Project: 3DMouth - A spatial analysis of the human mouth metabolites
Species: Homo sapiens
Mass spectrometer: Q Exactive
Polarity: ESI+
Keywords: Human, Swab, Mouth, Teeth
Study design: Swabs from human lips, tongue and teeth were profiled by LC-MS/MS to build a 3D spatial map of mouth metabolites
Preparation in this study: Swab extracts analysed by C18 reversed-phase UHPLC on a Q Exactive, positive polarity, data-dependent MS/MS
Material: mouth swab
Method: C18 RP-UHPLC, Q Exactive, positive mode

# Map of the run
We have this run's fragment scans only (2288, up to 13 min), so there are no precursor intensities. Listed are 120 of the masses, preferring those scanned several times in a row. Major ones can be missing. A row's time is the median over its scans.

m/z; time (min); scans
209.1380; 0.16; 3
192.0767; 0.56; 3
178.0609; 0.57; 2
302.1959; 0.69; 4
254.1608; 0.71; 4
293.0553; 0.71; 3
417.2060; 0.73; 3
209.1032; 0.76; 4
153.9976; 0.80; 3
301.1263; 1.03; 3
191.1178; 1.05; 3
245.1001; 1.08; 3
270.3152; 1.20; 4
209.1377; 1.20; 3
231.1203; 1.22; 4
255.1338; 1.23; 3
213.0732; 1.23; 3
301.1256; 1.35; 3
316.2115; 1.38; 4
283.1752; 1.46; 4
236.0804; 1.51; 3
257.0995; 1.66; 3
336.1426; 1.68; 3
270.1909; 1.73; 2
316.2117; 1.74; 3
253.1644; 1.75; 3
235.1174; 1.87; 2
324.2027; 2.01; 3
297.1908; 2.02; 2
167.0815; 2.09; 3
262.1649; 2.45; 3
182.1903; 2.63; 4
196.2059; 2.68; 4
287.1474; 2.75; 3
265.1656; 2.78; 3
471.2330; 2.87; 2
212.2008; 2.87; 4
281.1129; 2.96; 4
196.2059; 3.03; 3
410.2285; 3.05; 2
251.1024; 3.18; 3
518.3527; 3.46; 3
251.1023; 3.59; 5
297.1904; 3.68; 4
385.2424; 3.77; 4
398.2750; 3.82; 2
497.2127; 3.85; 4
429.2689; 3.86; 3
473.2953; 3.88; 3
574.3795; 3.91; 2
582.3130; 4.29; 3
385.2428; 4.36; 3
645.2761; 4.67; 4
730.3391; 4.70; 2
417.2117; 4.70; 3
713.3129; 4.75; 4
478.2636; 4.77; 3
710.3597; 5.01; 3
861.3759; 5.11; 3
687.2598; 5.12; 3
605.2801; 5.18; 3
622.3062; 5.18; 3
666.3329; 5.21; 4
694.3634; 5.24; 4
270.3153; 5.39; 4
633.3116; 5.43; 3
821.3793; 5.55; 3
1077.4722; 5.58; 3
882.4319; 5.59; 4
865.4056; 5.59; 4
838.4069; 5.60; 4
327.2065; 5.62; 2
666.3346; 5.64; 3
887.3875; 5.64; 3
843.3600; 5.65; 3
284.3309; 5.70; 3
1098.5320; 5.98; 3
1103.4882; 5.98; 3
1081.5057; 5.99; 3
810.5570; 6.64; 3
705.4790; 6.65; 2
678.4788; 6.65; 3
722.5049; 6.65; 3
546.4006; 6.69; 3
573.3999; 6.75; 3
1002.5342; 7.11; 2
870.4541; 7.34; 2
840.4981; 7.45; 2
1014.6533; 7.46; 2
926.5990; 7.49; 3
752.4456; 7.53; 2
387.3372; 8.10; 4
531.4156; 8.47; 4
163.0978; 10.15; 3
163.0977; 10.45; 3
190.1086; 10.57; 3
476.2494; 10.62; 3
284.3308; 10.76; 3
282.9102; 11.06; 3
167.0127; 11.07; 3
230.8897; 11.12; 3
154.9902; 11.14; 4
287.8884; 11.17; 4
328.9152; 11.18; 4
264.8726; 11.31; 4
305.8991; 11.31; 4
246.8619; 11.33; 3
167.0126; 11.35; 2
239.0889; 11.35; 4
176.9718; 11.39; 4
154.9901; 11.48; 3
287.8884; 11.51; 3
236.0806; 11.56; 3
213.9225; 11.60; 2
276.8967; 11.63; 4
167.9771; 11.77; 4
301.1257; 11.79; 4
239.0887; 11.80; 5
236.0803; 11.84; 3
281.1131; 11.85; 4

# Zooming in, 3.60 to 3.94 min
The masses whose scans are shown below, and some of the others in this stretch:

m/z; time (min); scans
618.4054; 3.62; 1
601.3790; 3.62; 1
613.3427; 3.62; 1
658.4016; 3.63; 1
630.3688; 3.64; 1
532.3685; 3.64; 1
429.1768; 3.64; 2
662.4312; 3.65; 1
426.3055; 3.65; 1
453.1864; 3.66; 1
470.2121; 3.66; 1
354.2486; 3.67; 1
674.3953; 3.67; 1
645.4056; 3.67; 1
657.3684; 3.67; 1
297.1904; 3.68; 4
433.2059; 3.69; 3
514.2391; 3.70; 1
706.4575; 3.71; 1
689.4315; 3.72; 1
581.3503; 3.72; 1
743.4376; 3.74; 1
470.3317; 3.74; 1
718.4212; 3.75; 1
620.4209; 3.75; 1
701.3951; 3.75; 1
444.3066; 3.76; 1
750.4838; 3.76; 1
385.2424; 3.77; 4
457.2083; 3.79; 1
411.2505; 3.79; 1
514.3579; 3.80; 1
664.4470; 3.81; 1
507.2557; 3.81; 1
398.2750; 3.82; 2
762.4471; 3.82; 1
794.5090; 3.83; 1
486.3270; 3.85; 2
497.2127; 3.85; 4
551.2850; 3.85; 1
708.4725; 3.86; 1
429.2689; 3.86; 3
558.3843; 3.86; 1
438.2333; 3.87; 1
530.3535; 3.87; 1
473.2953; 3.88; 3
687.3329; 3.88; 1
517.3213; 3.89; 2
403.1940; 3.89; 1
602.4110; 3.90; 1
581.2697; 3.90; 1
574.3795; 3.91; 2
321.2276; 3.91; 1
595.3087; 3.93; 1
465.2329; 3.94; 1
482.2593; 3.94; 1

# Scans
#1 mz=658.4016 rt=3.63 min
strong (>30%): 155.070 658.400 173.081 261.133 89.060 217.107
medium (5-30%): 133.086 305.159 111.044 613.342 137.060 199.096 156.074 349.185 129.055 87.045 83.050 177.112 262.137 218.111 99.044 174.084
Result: Best ion formula, uncertain: C30H60NO14+. Estimated probability 0.53.
Peak formulas, by exact mass: m/z 658.400 precursor; m/z 613.342 C28H53O14+ loss of C2H7N; m/z 349.185 C16H29O8+; m/z 305.159 C14H25O7+; m/z 261.133 C12H21O6+; m/z 217.107 C10H17O5+; m/z 199.096 C10H15O4+; m/z 177.112 C8H17O4+; m/z 137.060 C8H9O2+; m/z 129.055 C6H9O3+; m/z 111.044 C6H7O2+; m/z 99.044 C5H7O2+; m/z 89.060 C4H9O2+; m/z 87.045 C4H7O2+; m/z 83.050 C5H7O+

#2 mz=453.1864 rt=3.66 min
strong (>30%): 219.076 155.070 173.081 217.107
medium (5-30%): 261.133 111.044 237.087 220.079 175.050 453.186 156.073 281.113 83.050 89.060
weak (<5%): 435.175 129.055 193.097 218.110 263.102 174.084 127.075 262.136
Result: Ranked ion formulas (unconfirmed): C21H29N2O9+, score 0.58. If right, neutral C21H28N2O9, [M+H]+. If C21H29N2O9+: assigned product ions: 435.175 C21H27N2O8+, 281.113 C13H17N2O5+, 263.102 C13H15N2O4+, 261.133 C12H21O6+, 237.087 C11H13N2O4+, 219.076 C11H11N2O3+, 217.107 C10H17O5+, 193.097 C10H13N2O2+, 175.050 C9H7N2O2+, 129.055 C6H9O3+, 111.044 C6H7O2+, 89.060 C4H9O2+, 83.050 C5H7O+. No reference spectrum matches.

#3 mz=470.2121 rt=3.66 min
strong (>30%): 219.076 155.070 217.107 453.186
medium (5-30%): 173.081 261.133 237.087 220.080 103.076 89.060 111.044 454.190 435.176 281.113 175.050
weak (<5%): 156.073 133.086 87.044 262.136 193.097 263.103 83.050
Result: Losses from the precursor: NH3 to 453.186. Ranked ion formulas (unconfirmed): C21H32N3O9+, score 0.65; C25H32N3O4S+, score 0.26. If C21H32N3O9+: peaks explained: 453.186 C21H29N2O9+, 435.176 C21H27N2O8+, 281.113 C13H17N2O5+, 263.103 C13H15N2O4+, 237.087 C11H13N2O4+, 219.076 C11H11N2O3+, 193.097 C10H13N2O2+, 175.050 C9H7N2O2+, 111.044 C6H7O2+, 103.076 C5H11O2+, 89.060 C4H9O2+, 87.044 C4H7O2+. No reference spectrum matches.

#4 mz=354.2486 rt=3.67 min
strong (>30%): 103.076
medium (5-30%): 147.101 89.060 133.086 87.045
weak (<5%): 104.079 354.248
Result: Likely formula C16H32O7 ([M+NH4]+, ion C16H36NO7+). Estimated probability 0.88. Class: Organooxygen compounds.
Peak formulas, by exact mass: m/z 354.248 precursor; m/z 147.101 C7H15O3+; m/z 103.076 C5H11O2+; m/z 89.060 C4H9O2+; m/z 87.045 C4H7O2+

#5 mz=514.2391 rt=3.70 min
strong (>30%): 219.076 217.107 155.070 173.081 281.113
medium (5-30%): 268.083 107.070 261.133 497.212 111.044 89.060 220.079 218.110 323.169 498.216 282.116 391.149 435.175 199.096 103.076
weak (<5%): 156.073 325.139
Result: Best ion formula, uncertain: C23H36N3O10+. Estimated probability 0.53.
Peak formulas, by exact mass: m/z 497.212 C23H33N2O10+ loss of NH3; m/z 435.175 C21H27N2O8+; m/z 325.139 C15H21N2O6+; m/z 281.113 C13H17N2O5+; m/z 268.083 C12H14NO6+; m/z 219.076 C11H11N2O3+; m/z 111.044 C6H7O2+; m/z 107.070 C4H11O3+; m/z 103.076 C5H11O2+; m/z 89.060 C4H9O2+

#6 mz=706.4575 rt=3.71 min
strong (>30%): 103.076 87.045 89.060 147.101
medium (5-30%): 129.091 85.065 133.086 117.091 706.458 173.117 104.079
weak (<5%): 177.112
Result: Best ion formula, uncertain: C32H68NO15+. Estimated probability 0.78.
Peak formulas, by exact mass: m/z 706.458 precursor; m/z 177.112 C8H17O4+; m/z 173.117 C9H17O3+; m/z 147.101 C7H15O3+; m/z 129.091 C7H13O2+; m/z 117.091 C6H13O2+; m/z 103.076 C5H11O2+; m/z 89.060 C4H9O2+; m/z 87.045 C4H7O2+; m/z 85.065 C5H9O+

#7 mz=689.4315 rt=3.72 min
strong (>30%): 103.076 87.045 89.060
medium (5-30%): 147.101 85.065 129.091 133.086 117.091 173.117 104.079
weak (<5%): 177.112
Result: Best ion formula, uncertain: C32H65O15+. Estimated probability 0.86.
Peak formulas, by exact mass: m/z 173.117 C9H17O3+; m/z 147.101 C7H15O3+; m/z 129.091 C7H13O2+; m/z 117.091 C6H13O2+; m/z 103.076 C5H11O2+; m/z 89.060 C4H9O2+; m/z 87.045 C4H7O2+; m/z 85.065 C5H9O+

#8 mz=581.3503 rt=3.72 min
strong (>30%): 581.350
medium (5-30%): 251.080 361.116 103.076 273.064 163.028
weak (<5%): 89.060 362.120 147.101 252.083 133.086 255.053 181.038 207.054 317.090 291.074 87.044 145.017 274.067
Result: The ion is C26H54NaO12+. This ion alone may not settle the call.

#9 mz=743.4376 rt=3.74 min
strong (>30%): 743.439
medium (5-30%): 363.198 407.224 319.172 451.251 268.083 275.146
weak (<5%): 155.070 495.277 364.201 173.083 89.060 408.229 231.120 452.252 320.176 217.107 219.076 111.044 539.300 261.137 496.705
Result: By mass alone: 89.060 C4H9O2+. Often a marker: 89.060 (polyethylene glycol unit); isomers are possible. No formula scored well. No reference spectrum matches.

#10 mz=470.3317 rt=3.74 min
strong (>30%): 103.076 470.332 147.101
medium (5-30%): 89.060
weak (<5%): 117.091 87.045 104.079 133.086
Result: Best ion formula, uncertain: C22H48NO9+. This ion alone may not settle the call. Estimated probability 0.77.
Peak formulas, by exact mass: m/z 470.332 precursor; m/z 147.101 C7H15O3+; m/z 117.091 C6H13O2+; m/z 103.076 C5H11O2+; m/z 89.060 C4H9O2+; m/z 87.045 C4H7O2+

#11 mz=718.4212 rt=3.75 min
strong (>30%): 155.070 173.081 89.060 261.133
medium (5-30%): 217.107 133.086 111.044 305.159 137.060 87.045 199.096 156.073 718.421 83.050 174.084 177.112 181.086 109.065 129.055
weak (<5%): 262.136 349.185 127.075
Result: Likely formula C32H60O16 ([M+NH4]+, ion C32H64NO16+). Estimated probability 0.85.
Peak formulas, by exact mass: m/z 718.421 precursor; m/z 349.185 C16H29O8+; m/z 305.159 C14H25O7+; m/z 261.133 C12H21O6+; m/z 217.107 C10H17O5+; m/z 199.096 C10H15O4+; m/z 181.086 C10H13O3+; m/z 177.112 C8H17O4+; m/z 137.060 C8H9O2+; m/z 129.055 C6H9O3+; m/z 127.075 C7H11O2+; m/z 111.044 C6H7O2+; m/z 109.065 C7H9O+; m/z 89.060 C4H9O2+; m/z 87.045 C4H7O2+; m/z 83.050 C5H7O+

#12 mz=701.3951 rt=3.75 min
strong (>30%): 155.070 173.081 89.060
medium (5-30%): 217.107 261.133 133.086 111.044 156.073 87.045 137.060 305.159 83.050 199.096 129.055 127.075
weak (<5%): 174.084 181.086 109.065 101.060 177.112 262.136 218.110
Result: Elutes with scan 11, and together they fit one molecule, C32H60O16, as [M+NH4]+ there and [M+H]+ here. The ion is then C32H61O16+.
Peak formulas, by exact mass: m/z 305.159 C14H25O7+; m/z 261.133 C12H21O6+; m/z 217.107 C10H17O5+; m/z 199.096 C10H15O4+; m/z 181.086 C10H13O3+; m/z 137.060 C8H9O2+; m/z 129.055 C6H9O3+; m/z 127.075 C7H11O2+; m/z 111.044 C6H7O2+; m/z 109.065 C7H9O+; m/z 101.060 C5H9O2+; m/z 89.060 C4H9O2+; m/z 87.045 C4H7O2+; m/z 83.050 C5H7O+

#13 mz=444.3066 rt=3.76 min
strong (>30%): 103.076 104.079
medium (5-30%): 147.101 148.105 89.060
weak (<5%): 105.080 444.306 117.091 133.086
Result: Likely formula C20H40O9 ([M+NH4]+, ion C20H44NO9+). The selected precursor is its M+2 isotope peak. Estimated probability 0.79.

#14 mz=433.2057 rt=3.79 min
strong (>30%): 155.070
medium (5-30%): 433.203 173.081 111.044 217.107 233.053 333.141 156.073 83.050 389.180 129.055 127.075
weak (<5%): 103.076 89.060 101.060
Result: Tentatively 1,4,7,14,17,20-hexaoxacyclohexacosane-8,13,21,26-tetrone, O=C1CCCCC(=O)OCCOCCOC(=O)CCCCC(=O)OCCOCCO1 (C20H32O10, [M+H]+). Estimated probability 0.66. Class: Carboxylic acids and derivatives.
Peak formulas, by exact mass: m/z 389.180 C18H29O9+ loss of C2H4O; m/z 217.107 C10H17O5+; m/z 129.055 C6H9O3+; m/z 127.075 C7H11O2+; m/z 111.044 C6H7O2+; m/z 103.076 C5H11O2+; m/z 83.050 C5H7O+
Chance of each structure for C20H32O10 [M+H]+: 1,4,7,14,17,20-hexaoxacyclohexacosane-8,13,21,26-tetrone, O=C1CCCCC(=O)OCCOCCOC(=O)CCCCC(=O)OCCOCCO1 (0.66); something else (0.34)

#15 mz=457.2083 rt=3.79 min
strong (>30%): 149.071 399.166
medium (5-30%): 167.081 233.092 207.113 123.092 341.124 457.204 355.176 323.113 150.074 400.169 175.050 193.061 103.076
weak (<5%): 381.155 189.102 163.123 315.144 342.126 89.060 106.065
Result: By mass alone: 123.092 C7H11N2+. Ranked ion formulas (unconfirmed): C23H29N4O6+, score 0.12. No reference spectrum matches.

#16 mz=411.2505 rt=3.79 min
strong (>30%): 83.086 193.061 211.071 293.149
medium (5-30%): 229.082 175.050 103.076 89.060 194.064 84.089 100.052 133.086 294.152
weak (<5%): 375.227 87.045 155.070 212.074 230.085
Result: By mass alone: 89.060 C4H9O2+, 83.086 C6H11+. Ranked ion formulas (unconfirmed): C21H35N2O6+, score 0.33. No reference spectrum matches.

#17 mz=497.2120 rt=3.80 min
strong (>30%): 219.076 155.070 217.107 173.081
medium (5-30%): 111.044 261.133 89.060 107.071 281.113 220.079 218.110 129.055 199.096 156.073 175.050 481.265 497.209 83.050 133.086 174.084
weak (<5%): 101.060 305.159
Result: Likely magnesium adduct ion: MgC17H37N4O9S+. Estimated probability 0.82.

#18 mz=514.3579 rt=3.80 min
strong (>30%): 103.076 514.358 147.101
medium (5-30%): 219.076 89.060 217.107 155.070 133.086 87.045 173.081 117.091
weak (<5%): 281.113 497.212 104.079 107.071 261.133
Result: Best ion formula, uncertain: C24H52NO10+. This ion alone may not settle the call. Estimated probability 0.55.
Peak formulas, by exact mass: m/z 514.358 precursor; m/z 217.107 C10H17O5+; m/z 147.101 C7H15O3+; m/z 117.091 C6H13O2+; m/z 103.076 C5H11O2+; m/z 89.060 C4H9O2+; m/z 87.045 C4H7O2+

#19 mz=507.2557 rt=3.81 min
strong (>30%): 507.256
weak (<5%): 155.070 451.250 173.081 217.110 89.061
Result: Tentatively C=CCOCCOCCOCCOCCOCCOCCOCCOCCOCCOC (C22H44O10, [M+K]+). Estimated probability 0.55. Class: Organooxygen compounds. This ion alone may not settle the call.
Peak formulas, by exact mass: m/z 507.256 precursor; m/z 89.061 C4H9O2+

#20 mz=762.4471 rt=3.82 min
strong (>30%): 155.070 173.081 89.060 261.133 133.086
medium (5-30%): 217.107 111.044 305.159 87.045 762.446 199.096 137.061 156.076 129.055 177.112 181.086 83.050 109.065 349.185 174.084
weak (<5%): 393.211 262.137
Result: By mass alone: 89.060 C4H9O2+, 87.045 C4H7O2+. Often a marker: 89.060 (polyethylene glycol unit); isomers are possible. No formula scored well. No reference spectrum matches.

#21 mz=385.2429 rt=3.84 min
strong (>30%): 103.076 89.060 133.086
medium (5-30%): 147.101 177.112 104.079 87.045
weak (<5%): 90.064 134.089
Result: Tentatively COCCOCCOCCOCCOCCOCCOCCOCCO (C17H36O9, [M+H]+). Estimated probability 0.53. Class: Organooxygen compounds.
Peak formulas, by exact mass: m/z 177.112 C8H17O4+; m/z 147.101 C7H15O3+; m/z 103.076 C5H11O2+; m/z 89.060 C4H9O2+; m/z 87.045 C4H7O2+
Chance of each structure for C17H36O9 [M+H]+: COCCOCCOCCOCCOCCOCCOCCOCCO (0.53); something else (0.47)

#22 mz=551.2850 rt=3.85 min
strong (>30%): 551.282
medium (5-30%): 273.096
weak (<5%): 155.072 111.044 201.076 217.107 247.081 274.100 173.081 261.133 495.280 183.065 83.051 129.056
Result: Best ion formula, uncertain: C24H48KO11+. This ion alone may not settle the call. Estimated probability 0.58.
Peak formulas, by exact mass: m/z 551.282 precursor; m/z 273.096 C12H17O7+; m/z 261.133 C12H21O6+; m/z 247.081 C10H15O7+; m/z 217.107 C10H17O5+; m/z 201.076 C9H13O5+; m/z 183.065 C9H11O4+; m/z 129.056 C6H9O3+; m/z 111.044 C6H7O2+; m/z 83.051 C5H7O+

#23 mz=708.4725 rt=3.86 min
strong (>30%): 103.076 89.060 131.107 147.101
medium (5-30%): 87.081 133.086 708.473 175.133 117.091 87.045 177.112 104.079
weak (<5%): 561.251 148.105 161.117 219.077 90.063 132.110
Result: Likely formula C32H66O15 ([M+NH4]+, ion C32H70NO15+). Estimated probability 0.73. Class: Organooxygen compounds.
Peak formulas, by exact mass: m/z 708.473 precursor; m/z 177.112 C8H17O4+; m/z 175.133 C9H19O3+; m/z 147.101 C7H15O3+; m/z 131.107 C7H15O2+; m/z 117.091 C6H13O2+; m/z 103.076 C5H11O2+; m/z 89.060 C4H9O2+; m/z 87.081 C5H11O+; m/z 87.045 C4H7O2+

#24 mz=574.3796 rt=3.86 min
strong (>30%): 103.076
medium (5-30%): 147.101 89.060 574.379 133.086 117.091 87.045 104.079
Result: Tentatively C=CCOCCOCCOCCOCCOCCOCCOCCOCCOCCOCCOCCOC (C26H52O12, [M+NH4]+). Estimated probability 0.50. Class: Organooxygen compounds.
Peak formulas, by exact mass: m/z 574.379 precursor; m/z 147.101 C7H15O3+; m/z 117.091 C6H13O2+; m/z 103.076 C5H11O2+; m/z 89.060 C4H9O2+; m/z 87.045 C4H7O2+
Chance of each structure for C26H52O12 [M+NH4]+: C=CCOCCOCCOCCOCCOCCOCCOCCOCCOCCOCCOCCOC (0.50); COCCOCCOCCOCCOCCOCCOCCOCCOCCOCCOC1CCCCO1 (0.06); COCCOCCOCCOCCOCCOCCOCCOCCOCCOCCC(=O)OC(C)(C)C (0.05); something else (0.39)

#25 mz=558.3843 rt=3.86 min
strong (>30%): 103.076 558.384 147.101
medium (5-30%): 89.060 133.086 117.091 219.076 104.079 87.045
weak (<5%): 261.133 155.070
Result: Likely formula C26H52O11 ([M+NH4]+, ion C26H56NO11+). Estimated probability 0.86.
Peak formulas, by exact mass: m/z 558.384 precursor; m/z 261.133 C12H21O6+; m/z 147.101 C7H15O3+; m/z 117.091 C6H13O2+; m/z 103.076 C5H11O2+; m/z 89.060 C4H9O2+; m/z 87.045 C4H7O2+
Chance of each structure: COCCOCCOCCOCCOCCOCCOCCOCCOCCCCC(=O)OC(C)(C)C as [M+NH4]+ (in silico) (0.08); CCCNCCOCCOCCOCCOCCOCCOCCOCCOCCOCCOCCOC as [M+H]+ (0.07); COCCOCCOCCOCCOCCOCCOCCOCCOC(C)C(=O)OC(C)CC(C)C as [M+NH4]+ (0.03); something else (0.82)

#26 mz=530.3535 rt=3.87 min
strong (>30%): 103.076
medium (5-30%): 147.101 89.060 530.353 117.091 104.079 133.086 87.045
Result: Tentatively C=CCOCCOCCOCCOCCOCCOCCOCCOCCOCCOCCOC (C24H48O11, [M+NH4]+). Estimated probability 0.55. Class: Organooxygen compounds.
Peak formulas, by exact mass: m/z 530.353 precursor; m/z 147.101 C7H15O3+; m/z 117.091 C6H13O2+; m/z 103.076 C5H11O2+; m/z 89.060 C4H9O2+; m/z 87.045 C4H7O2+
Chance of each structure for C24H48O11 [M+NH4]+: C=CCOCCOCCOCCOCCOCCOCCOCCOCCOCCOCCOC (0.55); C=COCCCOCCOCCOCCOCCOCCOCCOCCOCCOCCOC (0.03); something else (0.42)

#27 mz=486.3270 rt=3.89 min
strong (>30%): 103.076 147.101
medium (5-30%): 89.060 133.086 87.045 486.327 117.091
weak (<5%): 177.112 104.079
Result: Appears at about the same time as scan 19, and the two masses fit one molecule, C22H44O10, as [M+K]+ there and [M+NH4]+ here. Tentatively C=CCOCCOCCOCCOCCOCCOCCOCCOCCOCCOC (C22H44O10, [M+NH4]+). Estimated probability 0.60. Class: Organooxygen compounds.
Peak formulas, by exact mass: m/z 486.327 precursor; m/z 177.112 C8H17O4+; m/z 147.101 C7H15O3+; m/z 117.091 C6H13O2+; m/z 103.076 C5H11O2+; m/z 89.060 C4H9O2+; m/z 87.045 C4H7O2+
Chance of each structure for C22H44O10 [M+NH4]+: C=CCOCCOCCOCCOCCOCCOCCOCCOCCOCCOC (0.60); something else (0.40)

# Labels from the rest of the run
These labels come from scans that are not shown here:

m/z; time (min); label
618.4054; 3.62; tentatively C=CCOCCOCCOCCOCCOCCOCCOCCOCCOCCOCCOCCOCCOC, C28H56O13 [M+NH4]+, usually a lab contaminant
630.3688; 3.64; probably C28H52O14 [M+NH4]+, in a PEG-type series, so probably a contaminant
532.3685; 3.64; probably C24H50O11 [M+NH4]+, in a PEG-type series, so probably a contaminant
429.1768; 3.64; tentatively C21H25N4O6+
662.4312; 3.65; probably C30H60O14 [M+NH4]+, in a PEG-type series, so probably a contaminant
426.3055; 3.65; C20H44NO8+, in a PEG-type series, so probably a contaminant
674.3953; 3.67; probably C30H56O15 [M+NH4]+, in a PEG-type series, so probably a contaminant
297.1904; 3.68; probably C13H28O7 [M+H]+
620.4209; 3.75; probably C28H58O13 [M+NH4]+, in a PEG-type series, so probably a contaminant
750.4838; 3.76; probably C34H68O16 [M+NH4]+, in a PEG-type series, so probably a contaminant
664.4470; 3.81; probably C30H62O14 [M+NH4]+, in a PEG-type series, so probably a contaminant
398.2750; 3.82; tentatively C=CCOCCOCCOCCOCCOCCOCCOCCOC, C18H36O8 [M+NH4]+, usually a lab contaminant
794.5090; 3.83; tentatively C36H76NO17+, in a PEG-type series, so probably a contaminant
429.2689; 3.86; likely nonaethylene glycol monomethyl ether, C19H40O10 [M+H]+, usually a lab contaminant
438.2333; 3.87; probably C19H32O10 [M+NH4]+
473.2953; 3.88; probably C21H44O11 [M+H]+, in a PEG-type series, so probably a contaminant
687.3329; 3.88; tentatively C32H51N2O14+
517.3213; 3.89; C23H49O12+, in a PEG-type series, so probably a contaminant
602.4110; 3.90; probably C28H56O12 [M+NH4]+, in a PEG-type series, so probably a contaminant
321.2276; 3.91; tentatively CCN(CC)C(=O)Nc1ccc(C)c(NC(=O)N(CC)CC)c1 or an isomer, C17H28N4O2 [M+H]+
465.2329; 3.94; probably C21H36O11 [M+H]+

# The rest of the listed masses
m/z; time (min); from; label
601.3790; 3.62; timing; probably [M+H]+ of the molecule that gives 618.4054 (tentatively C=CCOCCOCCOCCOCCOCCOCCOCCOCCOCCOCCOCCOCCOC), usually a lab contaminant
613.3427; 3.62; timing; probably [M+H]+ of the molecule that gives 630.3688 (C28H52O14), in a PEG-type series, so probably a contaminant
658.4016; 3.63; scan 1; tentatively C30H60NO14+
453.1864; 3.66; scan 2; unassigned
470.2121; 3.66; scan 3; unassigned
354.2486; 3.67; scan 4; probably C16H32O7 [M+NH4]+, in a PEG-type series, so probably a contaminant
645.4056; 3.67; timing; probably [M+H]+ of the molecule that gives 662.4312 (C30H60O14), in a PEG-type series, so probably a contaminant
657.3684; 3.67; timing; probably [M+H]+ of the molecule that gives 674.3953 (C30H56O15), in a PEG-type series, so probably a contaminant
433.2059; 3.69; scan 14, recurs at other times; tentatively 1,4,7,14,17,20-hexaoxacyclohexacosane-8,13,21,26-tetrone, C20H32O10 [M+H]+, usually a lab contaminant (perhaps background, or a peak's tail)
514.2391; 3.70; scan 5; tentatively C23H36N3O10+
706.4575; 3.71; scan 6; tentatively C32H68NO15+, in a PEG-type series, so probably a contaminant
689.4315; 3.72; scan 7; tentatively C32H65O15+, in a PEG-type series, so probably a contaminant
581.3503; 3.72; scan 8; probably C26H54NaO12+
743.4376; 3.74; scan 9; unassigned
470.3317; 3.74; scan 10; tentatively C22H48NO9+, in a PEG-type series, so probably a contaminant
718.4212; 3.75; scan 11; probably C32H60O16 [M+NH4]+, in a PEG-type series, so probably a contaminant
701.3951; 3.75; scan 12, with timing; probably [M+H]+ of the molecule that gives 718.4212 (C32H60O16), in a PEG-type series, so probably a contaminant
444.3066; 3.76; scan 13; perhaps an isotope peak of C20H44NO9+
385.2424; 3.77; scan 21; tentatively COCCOCCOCCOCCOCCOCCOCCOCCO, C17H36O9 [M+H]+, usually a lab contaminant
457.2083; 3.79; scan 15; unassigned
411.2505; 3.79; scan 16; unassigned
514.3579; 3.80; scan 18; tentatively C24H52NO10+, in a PEG-type series, so probably a contaminant
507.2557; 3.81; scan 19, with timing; probably [M+K]+ of the molecule that gives 486.3270 (tentatively C=CCOCCOCCOCCOCCOCCOCCOCCOCCOCCOC), usually a lab contaminant
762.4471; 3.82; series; probably an ethoxylated polymer, in a series 44.026 Da apart in neutral mass
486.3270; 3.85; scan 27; tentatively C=CCOCCOCCOCCOCCOCCOCCOCCOCCOCCOC, C22H44O10 [M+NH4]+, usually a lab contaminant
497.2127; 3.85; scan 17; probably a magnesium adduct ion
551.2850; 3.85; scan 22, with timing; probably [M+K]+ of the molecule that gives 530.3535 (tentatively C=CCOCCOCCOCCOCCOCCOCCOCCOCCOCCOCCOC), usually a lab contaminant
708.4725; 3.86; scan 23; probably C32H66O15 [M+NH4]+, in a PEG-type series, so probably a contaminant
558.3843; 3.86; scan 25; probably C26H52O11 [M+NH4]+, in a PEG-type series, so probably a contaminant
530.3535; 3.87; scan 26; tentatively C=CCOCCOCCOCCOCCOCCOCCOCCOCCOCCOCCOC, C24H48O11 [M+NH4]+, usually a lab contaminant
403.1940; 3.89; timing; probably [M+H-H2O]+ of the molecule that gives 438.2333 (C19H32O10)
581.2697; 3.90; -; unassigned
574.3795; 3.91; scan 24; tentatively C=CCOCCOCCOCCOCCOCCOCCOCCOCCOCCOCCOCCOC, C26H52O12 [M+NH4]+, usually a lab contaminant
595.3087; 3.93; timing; probably [M+K]+ of the molecule that gives 574.3795 (tentatively C=CCOCCOCCOCCOCCOCCOCCOCCOCCOCCOCCOCCOC), usually a lab contaminant
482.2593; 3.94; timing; probably [M+NH4]+ of the molecule that gives 465.2329 (C21H36O11)

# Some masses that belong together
- At 3.62 min, 2 masses probably come from one molecule, tentatively C=CCOCCOCCOCCOCCOCCOCCOCCOCCOCCOCCOCCOCCOC (C28H56O13), usually a lab contaminant: 618.4054 [M+NH4]+ and 601.3790 [M+H]+.
- At 3.64 min, 2 masses probably come from one molecule, C28H52O14, in a PEG-type series, so probably a contaminant: 630.3688 [M+NH4]+ and 613.3427 [M+H]+.
- At 3.65 min, 2 masses probably come from one molecule, C30H60O14, in a PEG-type series, so probably a contaminant: 662.4312 [M+NH4]+ and 645.4056 [M+H]+.
- At 3.67 min, 2 masses probably come from one molecule, C30H56O15, in a PEG-type series, so probably a contaminant: 674.3953 [M+NH4]+ and 657.3684 [M+H]+.
- At 3.75 min, 2 masses probably come from one molecule, C32H60O16, in a PEG-type series, so probably a contaminant: 718.4212 [M+NH4]+ and 701.3951 [M+H]+.
- At 3.85 min, 2 masses probably come from one molecule, tentatively C=CCOCCOCCOCCOCCOCCOCCOCCOCCOCCOC (C22H44O10), usually a lab contaminant: 486.3270 [M+NH4]+ and 507.2557 [M+K]+.
- At 3.87 min, 2 masses probably come from one molecule, C19H32O10: 438.2333 [M+NH4]+ and 403.1940 [M+H-H2O]+.
- At 3.87 min, 2 masses probably come from one molecule, tentatively C=CCOCCOCCOCCOCCOCCOCCOCCOCCOCCOCCOC (C24H48O11), usually a lab contaminant: 530.3535 [M+NH4]+ and 551.2850 [M+K]+.
- At 3.91 min, 2 masses probably come from one molecule, tentatively C=CCOCCOCCOCCOCCOCCOCCOCCOCCOCCOCCOCCOC (C26H52O12), usually a lab contaminant: 574.3795 [M+NH4]+ and 595.3087 [M+K]+.
- At 3.94 min, 2 masses probably come from one molecule, C21H36O11: 465.2329 [M+H]+ and 482.2593 [M+NH4]+.